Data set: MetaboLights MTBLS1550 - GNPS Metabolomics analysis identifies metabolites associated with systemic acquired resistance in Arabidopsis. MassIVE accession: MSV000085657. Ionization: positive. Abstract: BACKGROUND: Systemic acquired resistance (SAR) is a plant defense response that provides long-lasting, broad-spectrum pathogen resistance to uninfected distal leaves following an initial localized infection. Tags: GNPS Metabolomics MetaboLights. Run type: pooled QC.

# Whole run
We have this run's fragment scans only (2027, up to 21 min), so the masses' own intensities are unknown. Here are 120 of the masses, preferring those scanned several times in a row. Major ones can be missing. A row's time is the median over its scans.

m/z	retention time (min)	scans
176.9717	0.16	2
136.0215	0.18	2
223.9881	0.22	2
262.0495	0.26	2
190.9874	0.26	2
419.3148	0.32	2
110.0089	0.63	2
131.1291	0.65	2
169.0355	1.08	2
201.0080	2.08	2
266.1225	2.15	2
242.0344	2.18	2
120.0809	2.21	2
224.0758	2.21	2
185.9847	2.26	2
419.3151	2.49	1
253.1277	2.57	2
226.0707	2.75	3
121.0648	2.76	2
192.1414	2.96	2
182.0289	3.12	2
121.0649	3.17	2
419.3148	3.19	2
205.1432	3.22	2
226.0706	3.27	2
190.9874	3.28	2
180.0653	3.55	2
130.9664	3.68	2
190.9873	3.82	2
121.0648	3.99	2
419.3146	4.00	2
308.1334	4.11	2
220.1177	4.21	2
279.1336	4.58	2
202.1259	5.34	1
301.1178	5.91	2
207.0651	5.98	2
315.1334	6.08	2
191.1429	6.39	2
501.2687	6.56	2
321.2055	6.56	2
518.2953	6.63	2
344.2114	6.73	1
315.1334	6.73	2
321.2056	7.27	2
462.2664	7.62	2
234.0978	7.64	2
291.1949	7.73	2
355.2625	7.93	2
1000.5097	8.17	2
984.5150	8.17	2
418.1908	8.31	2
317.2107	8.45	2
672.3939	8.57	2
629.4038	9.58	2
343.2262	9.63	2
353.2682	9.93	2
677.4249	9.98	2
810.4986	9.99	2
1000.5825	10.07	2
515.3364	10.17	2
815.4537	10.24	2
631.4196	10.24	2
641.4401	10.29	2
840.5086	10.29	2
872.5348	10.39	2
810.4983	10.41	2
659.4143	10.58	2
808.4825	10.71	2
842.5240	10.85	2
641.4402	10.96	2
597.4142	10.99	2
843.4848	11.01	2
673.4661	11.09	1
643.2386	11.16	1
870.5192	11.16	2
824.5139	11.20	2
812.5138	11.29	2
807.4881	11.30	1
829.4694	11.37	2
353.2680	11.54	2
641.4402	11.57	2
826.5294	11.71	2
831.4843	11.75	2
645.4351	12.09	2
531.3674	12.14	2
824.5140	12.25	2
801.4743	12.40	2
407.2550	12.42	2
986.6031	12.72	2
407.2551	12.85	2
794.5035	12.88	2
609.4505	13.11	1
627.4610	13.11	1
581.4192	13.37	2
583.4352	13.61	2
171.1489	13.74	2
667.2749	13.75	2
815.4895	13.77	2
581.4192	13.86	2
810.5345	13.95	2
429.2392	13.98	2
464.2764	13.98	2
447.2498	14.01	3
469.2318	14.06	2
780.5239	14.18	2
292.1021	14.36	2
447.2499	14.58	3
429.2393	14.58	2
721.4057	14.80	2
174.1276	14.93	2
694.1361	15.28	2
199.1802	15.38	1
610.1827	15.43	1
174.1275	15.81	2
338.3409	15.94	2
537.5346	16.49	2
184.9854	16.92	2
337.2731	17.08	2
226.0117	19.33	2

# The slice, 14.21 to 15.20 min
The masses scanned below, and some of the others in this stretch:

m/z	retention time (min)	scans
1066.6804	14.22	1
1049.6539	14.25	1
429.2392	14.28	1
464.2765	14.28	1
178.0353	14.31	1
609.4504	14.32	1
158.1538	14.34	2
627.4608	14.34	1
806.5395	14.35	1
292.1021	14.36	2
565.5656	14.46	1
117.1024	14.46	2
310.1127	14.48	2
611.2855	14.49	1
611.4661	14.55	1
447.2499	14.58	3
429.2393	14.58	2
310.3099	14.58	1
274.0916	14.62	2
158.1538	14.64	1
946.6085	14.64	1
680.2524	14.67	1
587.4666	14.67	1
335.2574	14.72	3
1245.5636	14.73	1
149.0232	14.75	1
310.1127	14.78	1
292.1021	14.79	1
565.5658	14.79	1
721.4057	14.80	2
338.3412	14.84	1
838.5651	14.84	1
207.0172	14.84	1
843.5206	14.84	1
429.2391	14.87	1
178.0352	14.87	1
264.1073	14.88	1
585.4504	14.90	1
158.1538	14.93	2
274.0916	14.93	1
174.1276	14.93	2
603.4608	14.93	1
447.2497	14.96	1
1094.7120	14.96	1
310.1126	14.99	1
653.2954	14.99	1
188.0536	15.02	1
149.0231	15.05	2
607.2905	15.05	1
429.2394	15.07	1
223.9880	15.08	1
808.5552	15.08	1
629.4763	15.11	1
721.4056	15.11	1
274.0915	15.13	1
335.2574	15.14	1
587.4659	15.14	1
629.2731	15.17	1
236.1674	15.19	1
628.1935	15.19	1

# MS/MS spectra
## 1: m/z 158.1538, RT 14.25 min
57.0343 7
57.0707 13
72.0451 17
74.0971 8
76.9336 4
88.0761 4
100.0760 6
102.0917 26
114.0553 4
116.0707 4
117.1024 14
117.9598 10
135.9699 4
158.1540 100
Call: Likely formula C9H19NO ([M+H]+, ion C9H20NO+). Estimated probability 0.96.
Ranked candidates for C9H19NO [M+H]+:
- isovaleryl diethylamide, CCN(CC)C(=O)CC(C)C, p=8%
- N,N-diethylpentanamide, CCCCC(=O)N(CC)CC, p=4%
- N-(2-methylpropyl)pentanamide, CCCCC(=O)NCC(C)C, p=3%
- not listed, p=85%
Peak formulas, by exact mass:
- 57.0343 C3H5O+
- 57.0707 C4H9+
- 72.0451 C3H6NO+ (C6H14 lost)
- 74.0971 C4H12N+ (C5H8O lost)
- 88.0761 C4H10NO+ (C5H10 lost)
- 100.0760 C5H10NO+ (C4H10 lost)
- 102.0917 C5H12NO+ (C4H8 lost)
- 158.1540 C9H20NO+ precursor

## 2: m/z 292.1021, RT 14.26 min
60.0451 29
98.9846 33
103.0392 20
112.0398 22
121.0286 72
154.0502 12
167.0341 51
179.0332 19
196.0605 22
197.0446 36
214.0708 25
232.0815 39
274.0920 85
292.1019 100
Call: Ion formula C11H18NO8+; adduct and structure open. Estimated probability 1.00.
Peak formulas, by exact mass:
- 60.0451 C2H6NO+
- 103.0392 C4H7O3+
- 112.0398 C5H6NO2+
- 121.0286 C7H5O2+
- 154.0502 C7H8NO3+
- 167.0341 C8H7O4+
- 196.0605 C9H10NO4+
- 197.0446 C9H9O5+
- 214.0708 C9H12NO5+ (C2H6O3 lost)
- 232.0815 C9H14NO6+ (C2H4O2 lost)
- 274.0920 C11H16NO7+ (H2O lost)
- 292.1019 C11H18NO8+ precursor

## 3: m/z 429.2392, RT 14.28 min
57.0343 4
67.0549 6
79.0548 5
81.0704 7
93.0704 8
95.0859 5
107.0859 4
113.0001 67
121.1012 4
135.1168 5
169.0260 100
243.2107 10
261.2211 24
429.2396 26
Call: Best ion formula, uncertain: C22H38O6P+. This ion alone may not settle the call. Estimated probability 0.66.
Peak formulas, by exact mass:
- 67.0549 C5H7+
- 79.0548 C6H7+
- 81.0704 C6H9+
- 93.0704 C7H9+
- 95.0859 C7H11+
- 107.0859 C8H11+
- 113.0001 CH6O4P+
- 121.1012 C9H13+
- 135.1168 C10H15+
- 169.0260 C4H10O5P+
- 243.2107 C18H27+
- 261.2211 C18H29O+
- 429.2396 C22H38O6P+ precursor

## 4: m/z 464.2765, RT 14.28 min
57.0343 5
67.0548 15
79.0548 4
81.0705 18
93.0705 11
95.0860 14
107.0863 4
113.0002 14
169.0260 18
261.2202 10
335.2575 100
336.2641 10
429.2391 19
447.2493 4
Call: Likely formula C22H39O7P ([M+NH4]+, ion C22H43NO7P+).

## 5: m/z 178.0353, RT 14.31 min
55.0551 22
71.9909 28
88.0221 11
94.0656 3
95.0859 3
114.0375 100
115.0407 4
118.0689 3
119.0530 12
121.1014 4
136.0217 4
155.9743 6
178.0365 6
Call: [M+H]+, C6H11NOS2, C[S+]([O-])CCCCN=C=S, sulforaphane [level 2].
Peak formulas, by exact mass:
- 55.0551 C4H7+
- 71.9909 C2H2NS+
- 114.0375 C5H8NS+ (*CCCCN=C=S)
- 118.0689 C5H12NS+ (COS lost)
- 119.0530 C5H11OS+ (*CCCC[S+](C)[O-])
- 178.0365 C6H12NOS2+ precursor

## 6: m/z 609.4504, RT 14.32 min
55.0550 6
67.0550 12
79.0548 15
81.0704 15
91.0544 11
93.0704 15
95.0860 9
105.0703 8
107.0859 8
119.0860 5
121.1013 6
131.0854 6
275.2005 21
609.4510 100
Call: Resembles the [M+H-H2O]+ spectrum of DG 36:6 (m/z 595.4721); the precursor differs by +O -H2. That gives C39H61O5+. The formula is firmer than the structure.
Peak formulas, by exact mass:
- 79.0548 C6H7+
- 81.0704 C6H9+
- 91.0544 C7H7+
- 93.0704 C7H9+
- 95.0860 C7H11+
- 105.0703 C8H9+
- 107.0859 C8H11+
- 119.0860 C9H11+
- 121.1013 C9H13+
- 131.0854 C10H11+
- 275.2005 C18H27O2+
- 609.4510 C39H61O5+ precursor

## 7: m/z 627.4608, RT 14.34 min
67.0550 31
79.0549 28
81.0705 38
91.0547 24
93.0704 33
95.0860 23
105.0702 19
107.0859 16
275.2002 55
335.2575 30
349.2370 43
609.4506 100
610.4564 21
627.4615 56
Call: Best ion formula, uncertain: C39H63O6+. Estimated probability 0.76.
Peak formulas, by exact mass:
- 67.0550 C5H7+
- 79.0549 C6H7+
- 81.0705 C6H9+
- 91.0547 C7H7+
- 93.0704 C7H9+
- 95.0860 C7H11+
- 105.0702 C8H9+
- 107.0859 C8H11+
- 275.2002 C18H27O2+
- 349.2370 C21H33O4+
- 627.4615 C39H63O6+ precursor

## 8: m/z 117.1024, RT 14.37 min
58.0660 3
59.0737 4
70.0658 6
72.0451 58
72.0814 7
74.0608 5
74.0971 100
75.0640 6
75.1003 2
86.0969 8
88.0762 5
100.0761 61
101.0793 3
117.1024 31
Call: Ion formula C5H13N2O+; adduct and structure open. Estimated probability 1.00.
Peak formulas, by exact mass:
- 70.0658 C4H8N+ (CH5NO lost)
- 72.0451 C3H6NO+ (C2H7N lost)
- 72.0814 C4H10N+ (CH3NO lost)
- 74.0608 C3H8NO+ (C2H5N lost)
- 74.0971 C4H12N+ (HNCO lost)
- 88.0762 C4H10NO+ (CH3N lost)
- 100.0761 C5H10NO+ (NH3 lost)
- 117.1024 C5H13N2O+ precursor

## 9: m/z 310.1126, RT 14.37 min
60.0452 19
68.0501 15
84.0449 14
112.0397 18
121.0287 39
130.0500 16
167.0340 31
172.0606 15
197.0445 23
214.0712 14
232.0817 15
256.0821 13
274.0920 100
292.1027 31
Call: C11H19NO9, seen as [M+H]+. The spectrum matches N-acetylneuraminate, CC(=O)NC1C(O)CC(O)(C(=O)O)OC1C(O)C(O)CO (MSI level 2). The isomer Aceneuramic acid (CC(=O)NC(C(O)CC(=O)C(=O)O)C(O)C(O)C(O)CO) fits about as well.
Peak formulas, by exact mass:
- 60.0452 C2H6NO+
- 68.0501 C4H6N+
- 84.0449 C4H6NO+
- 112.0397 C5H6NO2+
- 121.0287 C7H5O2+
- 130.0500 C5H8NO3+
- 167.0340 C8H7O4+
- 172.0606 C7H10NO4+
- 197.0445 C9H9O5+
- 214.0712 C9H12NO5+
- 232.0817 C9H14NO6+ (C2H6O3 lost)
- 256.0821 C11H14NO6+ (3 H2O lost)
- 274.0920 C11H16NO7+ (2 H2O lost)
- 292.1027 C11H18NO8+ (H2O lost)

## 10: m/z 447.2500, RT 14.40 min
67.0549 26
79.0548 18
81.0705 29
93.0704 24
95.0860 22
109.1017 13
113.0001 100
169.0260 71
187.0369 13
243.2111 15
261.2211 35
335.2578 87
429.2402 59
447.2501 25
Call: Likely formula C22H39O7P ([M+H]+, ion C22H40O7P+). Estimated probability 0.89. Likely class: Glycerophospholipids.
Ranked candidates for C22H39O7P [M+H]+:
- CCC=CCC=CCC=CCCCCCCCC(=O)OCC(O)COP(=O)(O)OC (in silico), p=14%
- CCC=CCC=CCC=CCCCCCCCC(=O)OC(CO)COP(=O)(O)OC (in silico), p=4%
- not listed, p=82%
Peak formulas, by exact mass:
- 67.0549 C5H7+
- 79.0548 C6H7+
- 81.0705 C6H9+
- 93.0704 C7H9+
- 95.0860 C7H11+
- 109.1017 C8H13+
- 113.0001 CH6O4P+
- 169.0260 C4H10O5P+
- 187.0369 C4H12O6P+
- 243.2111 C18H27+
- 261.2211 C18H29O+
- 335.2578 C21H35O3+
- 429.2402 C22H38O6P+ (H2O lost)
- 447.2501 C22H40O7P+ precursor

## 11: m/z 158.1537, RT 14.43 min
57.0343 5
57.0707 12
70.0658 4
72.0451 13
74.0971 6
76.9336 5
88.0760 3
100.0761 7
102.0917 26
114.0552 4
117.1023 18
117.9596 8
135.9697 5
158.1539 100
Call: Likely formula C9H19NO ([M+H]+, ion C9H20NO+). Estimated probability 0.96.
Ranked candidates for C9H19NO [M+H]+:
- isovaleryl diethylamide, CCN(CC)C(=O)CC(C)C, p=8%
- N,N-diethylpentanamide, CCCCC(=O)N(CC)CC, p=4%
- N-(2-methylpropyl)pentanamide, CCCCC(=O)NCC(C)C, p=3%
- not listed, p=85%
Peak formulas, by exact mass:
- 57.0343 C3H5O+
- 57.0707 C4H9+
- 70.0658 C4H8N+ (C5H12O lost)
- 72.0451 C3H6NO+ (C6H14 lost)
- 74.0971 C4H12N+ (C5H8O lost)
- 88.0760 C4H10NO+ (C5H10 lost)
- 100.0761 C5H10NO+ (C4H10 lost)
- 102.0917 C5H12NO+ (C4H8 lost)
- 158.1539 C9H20NO+ precursor

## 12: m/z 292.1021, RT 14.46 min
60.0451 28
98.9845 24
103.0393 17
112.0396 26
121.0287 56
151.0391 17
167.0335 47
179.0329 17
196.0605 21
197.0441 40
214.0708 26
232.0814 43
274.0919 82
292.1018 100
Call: Level 2: N-acetylneuraminate | C11H19NO9 | [M+H-H2O]+ | CC(=O)NC1C(O)CC(O)(C(=O)O)OC1C(O)C(O)CO No standard was run, so an isomer is possible.
Peak formulas, by exact mass:
- 60.0451 C2H6NO+
- 103.0393 C4H7O3+
- 112.0396 C5H6NO2+
- 121.0287 C7H5O2+
- 151.0391 C8H7O3+
- 167.0335 C8H7O4+
- 196.0605 C9H10NO4+
- 197.0441 C9H9O5+
- 214.0708 C9H12NO5+ (C2H6O3 lost)
- 232.0814 C9H14NO6+ (C2H4O2 lost)
- 274.0919 C11H16NO7+ (H2O lost)
- 292.1018 C11H18NO8+ precursor

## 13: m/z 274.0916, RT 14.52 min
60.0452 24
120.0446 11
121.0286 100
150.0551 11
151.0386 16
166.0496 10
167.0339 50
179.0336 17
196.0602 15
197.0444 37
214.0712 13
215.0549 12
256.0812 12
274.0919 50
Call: Ion formula C11H16NO7+; adduct and structure open. Estimated probability 1.00.
Peak formulas, by exact mass:
- 60.0452 C2H6NO+
- 120.0446 C7H6NO+
- 121.0286 C7H5O2+
- 150.0551 C8H8NO2+
- 151.0386 C8H7O3+
- 166.0496 C8H8NO3+
- 167.0339 C8H7O4+
- 179.0336 C9H7O4+
- 196.0602 C9H10NO4+ (C2H6O3 lost)
- 197.0444 C9H9O5+ (C2H7NO2 lost)
- 214.0712 C9H12NO5+ (C2H4O2 lost)
- 215.0549 C9H11O6+ (C2H5NO lost)
- 256.0812 C11H14NO6+ (H2O lost)
- 274.0919 C11H16NO7+ precursor

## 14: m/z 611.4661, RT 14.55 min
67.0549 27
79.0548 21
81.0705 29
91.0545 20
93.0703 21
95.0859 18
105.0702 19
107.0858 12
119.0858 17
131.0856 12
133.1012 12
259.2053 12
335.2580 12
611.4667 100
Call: Ion formula C39H63O5+; adduct and structure open. Estimated probability 0.99.
Peak formulas, by exact mass:
- 67.0549 C5H7+
- 79.0548 C6H7+
- 81.0705 C6H9+
- 91.0545 C7H7+
- 93.0703 C7H9+
- 95.0859 C7H11+
- 105.0702 C8H9+
- 107.0858 C8H11+
- 119.0858 C9H11+
- 131.0856 C10H11+
- 133.1012 C10H13+
- 259.2053 C18H27O+
- 335.2580 C21H35O3+
- 611.4667 C39H63O5+ precursor

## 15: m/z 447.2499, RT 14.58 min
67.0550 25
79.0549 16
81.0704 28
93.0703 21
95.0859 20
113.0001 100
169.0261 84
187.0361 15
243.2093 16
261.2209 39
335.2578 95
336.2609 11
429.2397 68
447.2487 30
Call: Likely formula C22H39O7P ([M+H]+, ion C22H40O7P+). Estimated probability 0.96.
Ranked candidates for C22H39O7P [M+H]+:
- CCC=CCC=CCC=CCCCCCCCC(=O)OCC(O)COP(=O)(O)OC (in silico), p=11%
- CCC=CCC=CCC=CCCCCCCCC(=O)OC(CO)COP(=O)(O)OC (in silico), p=4%
- not listed, p=85%
Peak formulas, by exact mass:
- 67.0550 C5H7+
- 79.0549 C6H7+
- 81.0704 C6H9+
- 93.0703 C7H9+
- 95.0859 C7H11+
- 113.0001 CH6O4P+
- 169.0261 C4H10O5P+
- 187.0361 C4H12O6P+
- 261.2209 C18H29O+
- 335.2578 C21H35O3+
- 429.2397 C22H38O6P+ (H2O lost)
- 447.2487 C22H40O7P+ precursor

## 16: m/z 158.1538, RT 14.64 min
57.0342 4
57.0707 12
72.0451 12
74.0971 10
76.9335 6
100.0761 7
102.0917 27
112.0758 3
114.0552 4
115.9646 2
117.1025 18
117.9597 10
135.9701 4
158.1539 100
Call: Likely formula C9H19NO ([M+H]+, ion C9H20NO+). Estimated probability 0.97.
Ranked candidates for C9H19NO [M+H]+:
- isovaleryl diethylamide, CCN(CC)C(=O)CC(C)C, p=9%
- N,N-diethylpentanamide, CCCCC(=O)N(CC)CC, p=4%
- N-(2-methylpropyl)pentanamide, CCCCC(=O)NCC(C)C, p=3%
- not listed, p=84%
Peak formulas, by exact mass:
- 57.0342 C3H5O+
- 57.0707 C4H9+
- 72.0451 C3H6NO+ (C6H14 lost)
- 74.0971 C4H12N+ (C5H8O lost)
- 100.0761 C5H10NO+ (C4H10 lost)
- 102.0917 C5H12NO+ (C4H8 lost)
- 158.1539 C9H20NO+ precursor

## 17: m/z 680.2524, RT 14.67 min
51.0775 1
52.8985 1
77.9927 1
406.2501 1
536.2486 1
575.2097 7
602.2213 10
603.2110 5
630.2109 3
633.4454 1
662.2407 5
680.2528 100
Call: C33H40F2NO12+ fits the precursor's mass; [M+H]+ of C33H39F2NO12. Structure not assigned.
Peak formulas, by exact mass:
- 406.2501 C27H34O3+•
- 536.2486 C27H38NO10+
- 575.2097 C30H33F2O9+
- 602.2213 C31H34F2NO9+ (C2H6O3 lost)
- 603.2110 C30H34FNO11+•
- 630.2109 C32H35FO12+•
- 662.2407 C33H38F2NO11+ (H2O lost)
- 680.2528 C33H40F2NO12+ precursor

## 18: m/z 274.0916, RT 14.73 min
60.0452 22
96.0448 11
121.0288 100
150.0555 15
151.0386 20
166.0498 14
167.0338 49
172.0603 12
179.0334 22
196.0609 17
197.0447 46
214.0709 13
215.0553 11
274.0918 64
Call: Ion formula C11H16NO7+; adduct and structure open. Estimated probability 1.00.
Peak formulas, by exact mass:
- 60.0452 C2H6NO+
- 96.0448 C5H6NO+
- 121.0288 C7H5O2+
- 150.0555 C8H8NO2+
- 151.0386 C8H7O3+
- 166.0498 C8H8NO3+
- 167.0338 C8H7O4+
- 172.0603 C7H10NO4+
- 179.0334 C9H7O4+
- 196.0609 C9H10NO4+ (C2H6O3 lost)
- 197.0447 C9H9O5+ (C2H7NO2 lost)
- 214.0709 C9H12NO5+ (C2H4O2 lost)
- 215.0553 C9H11O6+ (C2H5NO lost)
- 274.0918 C11H16NO7+ precursor

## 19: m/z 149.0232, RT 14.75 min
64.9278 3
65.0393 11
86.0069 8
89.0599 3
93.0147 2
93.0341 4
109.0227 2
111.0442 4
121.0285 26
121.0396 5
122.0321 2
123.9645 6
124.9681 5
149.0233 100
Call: Ion formula C8H5O3+; adduct and structure open. Estimated probability 1.00.
Peak formulas, by exact mass:
- 65.0393 C5H5+ (C3O3 lost)
- 93.0341 C6H5O+ (C2O2 lost)
- 121.0285 C7H5O2+ (CO lost)
- 149.0233 C8H5O3+ precursor

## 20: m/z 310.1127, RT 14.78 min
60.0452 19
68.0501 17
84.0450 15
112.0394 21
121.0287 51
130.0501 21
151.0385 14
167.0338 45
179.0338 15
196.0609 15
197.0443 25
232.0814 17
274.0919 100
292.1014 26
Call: [M+H]+ of N-acetylneuraminate (C11H19NO9); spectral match. C1C(O)C(NC(C)=O)C(C(O)C(O)CO)OC1(O)C(=O)O Could also be Aceneuramic acid (CC(=O)NC(C(O)CC(=O)C(=O)O)C(O)C(O)C(O)CO).
Peak formulas, by exact mass:
- 60.0452 C2H6NO+
- 68.0501 C4H6N+
- 84.0450 C4H6NO+
- 112.0394 C5H6NO2+
- 121.0287 C7H5O2+
- 130.0501 C5H8NO3+
- 151.0385 C8H7O3+
- 167.0338 C8H7O4+
- 179.0338 C9H7O4+
- 196.0609 C9H10NO4+
- 197.0443 C9H9O5+
- 232.0814 C9H14NO6+ (C2H6O3 lost)
- 274.0919 C11H16NO7+ (2 H2O lost)

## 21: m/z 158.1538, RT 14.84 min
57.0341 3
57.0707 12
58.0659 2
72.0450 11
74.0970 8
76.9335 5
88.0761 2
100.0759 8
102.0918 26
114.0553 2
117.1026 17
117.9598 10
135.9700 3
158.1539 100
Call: Likely formula C9H19NO ([M+H]+, ion C9H20NO+). Estimated probability 0.98.
Ranked candidates for C9H19NO [M+H]+:
- isovaleryl diethylamide, CCN(CC)C(=O)CC(C)C, p=9%
- N,N-diethylpentanamide, CCCCC(=O)N(CC)CC, p=4%
- N-(2-methylpropyl)pentanamide, CCCCC(=O)NCC(C)C, p=3%
- not listed, p=84%
Peak formulas, by exact mass:
- 57.0341 C3H5O+
- 57.0707 C4H9+
- 58.0659 C3H8N+
- 72.0450 C3H6NO+ (C6H14 lost)
- 74.0970 C4H12N+ (C5H8O lost)
- 88.0761 C4H10NO+ (C5H10 lost)
- 100.0759 C5H10NO+ (C4H10 lost)
- 102.0918 C5H12NO+ (C4H8 lost)
- 158.1539 C9H20NO+ precursor

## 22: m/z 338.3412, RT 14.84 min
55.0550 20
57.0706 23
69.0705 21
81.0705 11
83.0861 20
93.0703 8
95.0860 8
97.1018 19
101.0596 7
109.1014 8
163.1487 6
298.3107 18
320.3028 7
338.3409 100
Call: Likely formula C22H43NO ([M+H]+, ion C22H44NO+). Estimated probability 0.78.
Peak formulas, by exact mass:
- 55.0550 C4H7+
- 57.0706 C4H9+
- 69.0705 C5H9+
- 81.0705 C6H9+
- 83.0861 C6H11+
- 93.0703 C7H9+
- 95.0860 C7H11+
- 97.1018 C7H13+
- 109.1014 C8H13+
- 163.1487 C12H19+
- 298.3107 C19H40NO+ (C3H4 lost)
- 338.3409 C22H44NO+ precursor

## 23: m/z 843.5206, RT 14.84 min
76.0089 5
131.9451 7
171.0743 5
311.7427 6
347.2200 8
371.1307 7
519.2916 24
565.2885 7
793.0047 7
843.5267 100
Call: [M+H]+ of C43H74N2O14; best candidate, uncertain: Spiramycin, COC1C(O)CC(=O)OC(C)CC=CC=CC(OC2CCC(N(C)C)C(C)O2)C(C)CC(CC=O)C1OC1OC(C)C(OC2CC(C)(O)C(O)C(C)O2)C(N(C)C)C1O. Estimated probability 0.62.
Ranked candidates for C43H74N2O14 [M+H]+:
- Spiramycin, COC1C(O)CC(=O)OC(C)CC=CC=CC(OC2CCC(N(C)C)C(C)O2)C(C)CC(CC=O)C1OC1OC(C)C(OC2CC(C)(O)C(O)C(C)O2)C(N(C)C)C1O, p=62%
- not listed, p=38%
Peak formulas, by exact mass:
- 371.1307 C12H23N2O11+
- 519.2916 C24H43N2O10+
- 565.2885 C26H45O13+
- 843.5267 C43H75N2O14+ precursor

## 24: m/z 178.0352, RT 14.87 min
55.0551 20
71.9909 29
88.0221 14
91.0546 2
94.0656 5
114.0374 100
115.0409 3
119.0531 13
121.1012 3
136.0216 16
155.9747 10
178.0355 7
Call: Likely sulforaphane, C[S+]([O-])CCCCN=C=S or a close isomer (C6H11NOS2, [M+H]+). Estimated probability 0.86.
Ranked candidates for C6H11NOS2 [M+H]+:
- sulforaphane, C[S+]([O-])CCCCN=C=S, p=41%
- 1-isothiocyanato-3-methylsulfinylbutane, CC(CCN=C=S)S(C)=O, p=4%
- not listed, p=55%
Peak formulas, by exact mass:
- 55.0551 C4H7+
- 71.9909 C2H2NS+
- 88.0221 C3H6NS+ (C3H6OS lost)
- 94.0656 C6H8N+
- 114.0374 C5H8NS+ (CH4OS lost)
- 119.0531 C5H11OS+ (CHNS lost)
- 178.0355 C6H12NOS2+ precursor

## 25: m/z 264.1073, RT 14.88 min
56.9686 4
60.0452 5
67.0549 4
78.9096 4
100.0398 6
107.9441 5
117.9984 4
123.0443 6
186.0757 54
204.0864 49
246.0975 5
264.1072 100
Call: Likely formula C10H17NO7 ([M+H]+, ion C10H18NO7+). Estimated probability 0.83.
Peak formulas, by exact mass:
- 60.0452 C2H6NO+
- 67.0549 C5H7+
- 100.0398 C4H6NO2+
- 123.0443 C7H7O2+
- 186.0757 C8H12NO4+ (C2H6O3 lost)
- 204.0864 C8H14NO5+ (C2H4O2 lost)
- 246.0975 C10H16NO6+ (H2O lost)
- 264.1072 C10H18NO7+ precursor

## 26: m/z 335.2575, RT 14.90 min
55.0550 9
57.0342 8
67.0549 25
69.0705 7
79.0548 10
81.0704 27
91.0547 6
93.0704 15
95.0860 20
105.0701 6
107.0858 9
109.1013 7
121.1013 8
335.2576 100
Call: Ion formula C21H35O3+; adduct and structure open. Estimated probability 1.00.
Peak formulas, by exact mass:
- 55.0550 C4H7+
- 57.0342 C3H5O+
- 67.0549 C5H7+
- 69.0705 C5H9+
- 79.0548 C6H7+
- 81.0704 C6H9+
- 91.0547 C7H7+
- 93.0704 C7H9+
- 95.0860 C7H11+
- 105.0701 C8H9+
- 107.0858 C8H11+
- 109.1013 C8H13+
- 121.1013 C9H13+
- 335.2576 C21H35O3+ precursor

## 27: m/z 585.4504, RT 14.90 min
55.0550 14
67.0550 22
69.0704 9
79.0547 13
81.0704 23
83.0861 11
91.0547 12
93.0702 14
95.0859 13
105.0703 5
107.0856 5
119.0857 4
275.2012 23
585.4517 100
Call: Best ion formula, uncertain: C37H61O5+.
Peak formulas, by exact mass:
- 55.0550 C4H7+
- 67.0550 C5H7+
- 69.0704 C5H9+
- 79.0547 C6H7+
- 81.0704 C6H9+
- 83.0861 C6H11+
- 91.0547 C7H7+
- 93.0702 C7H9+
- 95.0859 C7H11+
- 105.0703 C8H9+
- 107.0856 C8H11+
- 119.0857 C9H11+
- 275.2012 C18H27O2+
- 585.4517 C37H61O5+ precursor

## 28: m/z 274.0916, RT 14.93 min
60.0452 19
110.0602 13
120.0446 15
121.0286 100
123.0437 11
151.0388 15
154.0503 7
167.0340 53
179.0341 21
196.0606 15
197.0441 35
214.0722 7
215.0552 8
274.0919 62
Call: Ion formula C11H16NO7+; adduct and structure open. Estimated probability 1.00. Likely class: Organooxygen compounds.
Peak formulas, by exact mass:
- 60.0452 C2H6NO+
- 110.0602 C6H8NO+
- 120.0446 C7H6NO+
- 121.0286 C7H5O2+
- 123.0437 C7H7O2+
- 151.0388 C8H7O3+
- 154.0503 C7H8NO3+
- 167.0340 C8H7O4+
- 179.0341 C9H7O4+
- 196.0606 C9H10NO4+ (C2H6O3 lost)
- 197.0441 C9H9O5+ (C2H7NO2 lost)
- 214.0722 C9H12NO5+ (C2H4O2 lost)
- 215.0552 C9H11O6+ (C2H5NO lost)
- 274.0919 C11H16NO7+ precursor

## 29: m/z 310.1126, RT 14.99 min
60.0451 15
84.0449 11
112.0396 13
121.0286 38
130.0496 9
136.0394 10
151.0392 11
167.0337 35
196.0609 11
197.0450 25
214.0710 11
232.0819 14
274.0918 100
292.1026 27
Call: N-acetylneuraminate, C11H19NO9, [M+H]+, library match (level 2). SMILES CC(=O)NC1C(O)CC(O)(C(=O)O)OC1C(O)C(O)CO Alternative with the same formula: Aceneuramic acid (CC(=O)NC(C(O)CC(=O)C(=O)O)C(O)C(O)C(O)CO).
Peak formulas, by exact mass:
- 60.0451 C2H6NO+
- 84.0449 C4H6NO+
- 112.0396 C5H6NO2+
- 121.0286 C7H5O2+
- 130.0496 C5H8NO3+
- 136.0394 C7H6NO2+
- 151.0392 C8H7O3+
- 167.0337 C8H7O4+
- 196.0609 C9H10NO4+
- 197.0450 C9H9O5+
- 214.0710 C9H12NO5+
- 232.0819 C9H14NO6+ (C2H6O3 lost)
- 274.0918 C11H16NO7+ (2 H2O lost)
- 292.1026 C11H18NO8+ (H2O lost)

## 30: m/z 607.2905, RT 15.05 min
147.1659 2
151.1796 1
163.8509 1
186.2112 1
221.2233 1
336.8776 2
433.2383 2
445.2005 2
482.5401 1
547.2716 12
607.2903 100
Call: Losses from the precursor: C2H4O2 to 547.2716. Formula candidates: C35H43O9+ 0.13.

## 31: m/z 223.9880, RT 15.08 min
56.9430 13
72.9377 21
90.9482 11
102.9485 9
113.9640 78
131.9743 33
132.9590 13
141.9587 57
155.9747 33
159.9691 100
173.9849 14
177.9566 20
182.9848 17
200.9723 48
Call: Likely inorganic or metal-containing ion. Estimated probability 0.80.

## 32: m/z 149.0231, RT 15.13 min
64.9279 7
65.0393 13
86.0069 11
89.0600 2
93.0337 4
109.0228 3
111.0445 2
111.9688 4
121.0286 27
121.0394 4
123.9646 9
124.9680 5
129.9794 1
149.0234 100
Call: Ion formula C8H5O3+; adduct and structure open. Estimated probability 1.00.
Peak formulas, by exact mass:
- 65.0393 C5H5+ (C3O3 lost)
- 93.0337 C6H5O+ (C2O2 lost)
- 121.0286 C7H5O2+ (CO lost)
- 149.0234 C8H5O3+ precursor

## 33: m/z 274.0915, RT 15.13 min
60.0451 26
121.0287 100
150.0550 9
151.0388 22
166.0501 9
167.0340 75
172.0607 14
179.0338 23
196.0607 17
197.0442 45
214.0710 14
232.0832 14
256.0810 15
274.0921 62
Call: N-acetylneuraminate, C11H19NO9, [M+H-2H2O]+, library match (level 2). SMILES CC(=O)NC1C(O)CC(O)(C(=O)O)OC1C(O)C(O)CO.
Peak formulas, by exact mass:
- 60.0451 C2H6NO+
- 121.0287 C7H5O2+
- 150.0550 C8H8NO2+
- 151.0388 C8H7O3+
- 166.0501 C8H8NO3+
- 167.0340 C8H7O4+
- 172.0607 C7H10NO4+
- 179.0338 C9H7O4+
- 196.0607 C9H10NO4+ (C2H6O3 lost)
- 197.0442 C9H9O5+ (C2H7NO2 lost)
- 214.0710 C9H12NO5+ (C2H4O2 lost)
- 274.0921 C11H16NO7+ precursor

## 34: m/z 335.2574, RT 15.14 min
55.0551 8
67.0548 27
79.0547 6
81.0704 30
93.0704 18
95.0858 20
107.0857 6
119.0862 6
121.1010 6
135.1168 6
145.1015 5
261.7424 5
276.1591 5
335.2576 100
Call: Ion formula C21H35O3+; adduct and structure open. Estimated probability 1.00.
Peak formulas, by exact mass:
- 55.0551 C4H7+
- 67.0548 C5H7+
- 79.0547 C6H7+
- 81.0704 C6H9+
- 93.0704 C7H9+
- 95.0858 C7H11+
- 107.0857 C8H11+
- 119.0862 C9H11+
- 121.1010 C9H13+
- 135.1168 C10H15+
- 145.1015 C11H13+
- 335.2576 C21H35O3+ precursor

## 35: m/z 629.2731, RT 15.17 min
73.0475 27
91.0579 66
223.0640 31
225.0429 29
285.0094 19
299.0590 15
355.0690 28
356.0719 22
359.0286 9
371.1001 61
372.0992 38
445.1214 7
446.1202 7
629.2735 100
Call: Likely siloxane background ion. Estimated probability 0.95.

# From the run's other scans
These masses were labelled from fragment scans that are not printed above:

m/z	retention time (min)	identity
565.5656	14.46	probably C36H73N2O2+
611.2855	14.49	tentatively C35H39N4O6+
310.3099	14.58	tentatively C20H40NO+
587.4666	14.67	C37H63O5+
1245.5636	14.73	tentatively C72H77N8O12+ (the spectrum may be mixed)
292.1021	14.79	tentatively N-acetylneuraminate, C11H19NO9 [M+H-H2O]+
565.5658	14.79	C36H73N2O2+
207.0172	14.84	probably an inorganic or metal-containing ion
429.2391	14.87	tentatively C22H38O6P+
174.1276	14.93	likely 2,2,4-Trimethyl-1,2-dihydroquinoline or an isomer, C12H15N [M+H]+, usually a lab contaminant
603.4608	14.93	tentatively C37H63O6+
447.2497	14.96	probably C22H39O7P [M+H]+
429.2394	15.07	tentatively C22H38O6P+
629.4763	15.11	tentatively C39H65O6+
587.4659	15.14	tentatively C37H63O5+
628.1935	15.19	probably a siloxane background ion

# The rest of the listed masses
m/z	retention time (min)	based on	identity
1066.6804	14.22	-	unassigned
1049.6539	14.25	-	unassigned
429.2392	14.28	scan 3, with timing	probably [M+H-H2O]+ of the molecule that gives 464.2765 (C22H39O7P)
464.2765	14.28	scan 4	probably C22H39O7P [M+NH4]+
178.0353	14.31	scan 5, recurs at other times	putatively sulforaphane, C6H11NOS2 [M+H]+ (perhaps background, or a peak's tail)
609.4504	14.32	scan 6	C39H61O5+
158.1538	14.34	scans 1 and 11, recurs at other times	probably C9H19NO [M+H]+ (perhaps background, or a peak's tail)
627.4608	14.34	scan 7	tentatively C39H63O6+
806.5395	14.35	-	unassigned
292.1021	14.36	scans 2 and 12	putatively N-acetylneuraminate, C11H19NO9 [M+H-H2O]+
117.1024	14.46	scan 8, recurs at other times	C5H13N2O+ (perhaps background, or a peak's tail)
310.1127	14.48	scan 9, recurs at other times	putatively N-acetylneuraminate or an isomer, C11H19NO9 [M+H]+ (perhaps background, or a peak's tail)
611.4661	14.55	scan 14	C39H63O5+
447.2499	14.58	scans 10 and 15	probably C22H39O7P [M+H]+
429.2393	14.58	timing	probably [M+H-H2O]+ of the molecule that gives 447.2499 (C22H39O7P)
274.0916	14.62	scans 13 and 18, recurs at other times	C11H16NO7+ (perhaps background, or a peak's tail)
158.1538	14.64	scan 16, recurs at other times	probably C9H19NO [M+H]+ (perhaps background, or a peak's tail)
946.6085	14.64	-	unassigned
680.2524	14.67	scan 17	probably C33H39F2NO12 [M+H]+
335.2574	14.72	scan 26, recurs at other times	C21H35O3+ (perhaps background, or a peak's tail)
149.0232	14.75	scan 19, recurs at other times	C8H5O3+ (perhaps background, or a peak's tail)
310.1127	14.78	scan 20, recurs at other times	putatively N-acetylneuraminate or an isomer, C11H19NO9 [M+H]+ (perhaps background, or a peak's tail)
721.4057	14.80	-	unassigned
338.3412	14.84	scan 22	probably C22H43NO [M+H]+
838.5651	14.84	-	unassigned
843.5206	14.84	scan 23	tentatively Spiramycin, C43H74N2O14 [M+H]+
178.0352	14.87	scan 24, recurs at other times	likely sulforaphane or an isomer, C6H11NOS2 [M+H]+ (perhaps background, or a peak's tail)
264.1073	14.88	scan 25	probably C10H17NO7 [M+H]+
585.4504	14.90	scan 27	tentatively C37H61O5+
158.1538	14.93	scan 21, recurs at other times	probably C9H19NO [M+H]+ (perhaps background, or a peak's tail)
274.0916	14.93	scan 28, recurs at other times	C11H16NO7+ (perhaps background, or a peak's tail)
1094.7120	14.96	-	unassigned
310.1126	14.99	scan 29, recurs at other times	putatively N-acetylneuraminate or an isomer, C11H19NO9 [M+H]+ (perhaps background, or a peak's tail)
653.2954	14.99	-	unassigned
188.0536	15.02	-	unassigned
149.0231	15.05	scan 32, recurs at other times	C8H5O3+ (perhaps background, or a peak's tail)
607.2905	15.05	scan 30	unassigned
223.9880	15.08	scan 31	probably an inorganic or metal-containing ion
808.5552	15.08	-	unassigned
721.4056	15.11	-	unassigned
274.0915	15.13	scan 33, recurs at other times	putatively N-acetylneuraminate, C11H19NO9 [M+H-2H2O]+ (perhaps background, or a peak's tail)
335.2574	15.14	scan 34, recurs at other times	C21H35O3+ (perhaps background, or a peak's tail)
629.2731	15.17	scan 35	probably a siloxane background ion
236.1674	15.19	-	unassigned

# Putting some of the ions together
- At 14.28 min, 2 masses probably come from one molecule, C22H39O7P: 464.2765 [M+NH4]+ and 429.2392 [M+H-H2O]+.
- At 14.58 min, 2 masses probably come from one molecule, C22H39O7P: 447.2499 [M+H]+ and 429.2393 [M+H-H2O]+.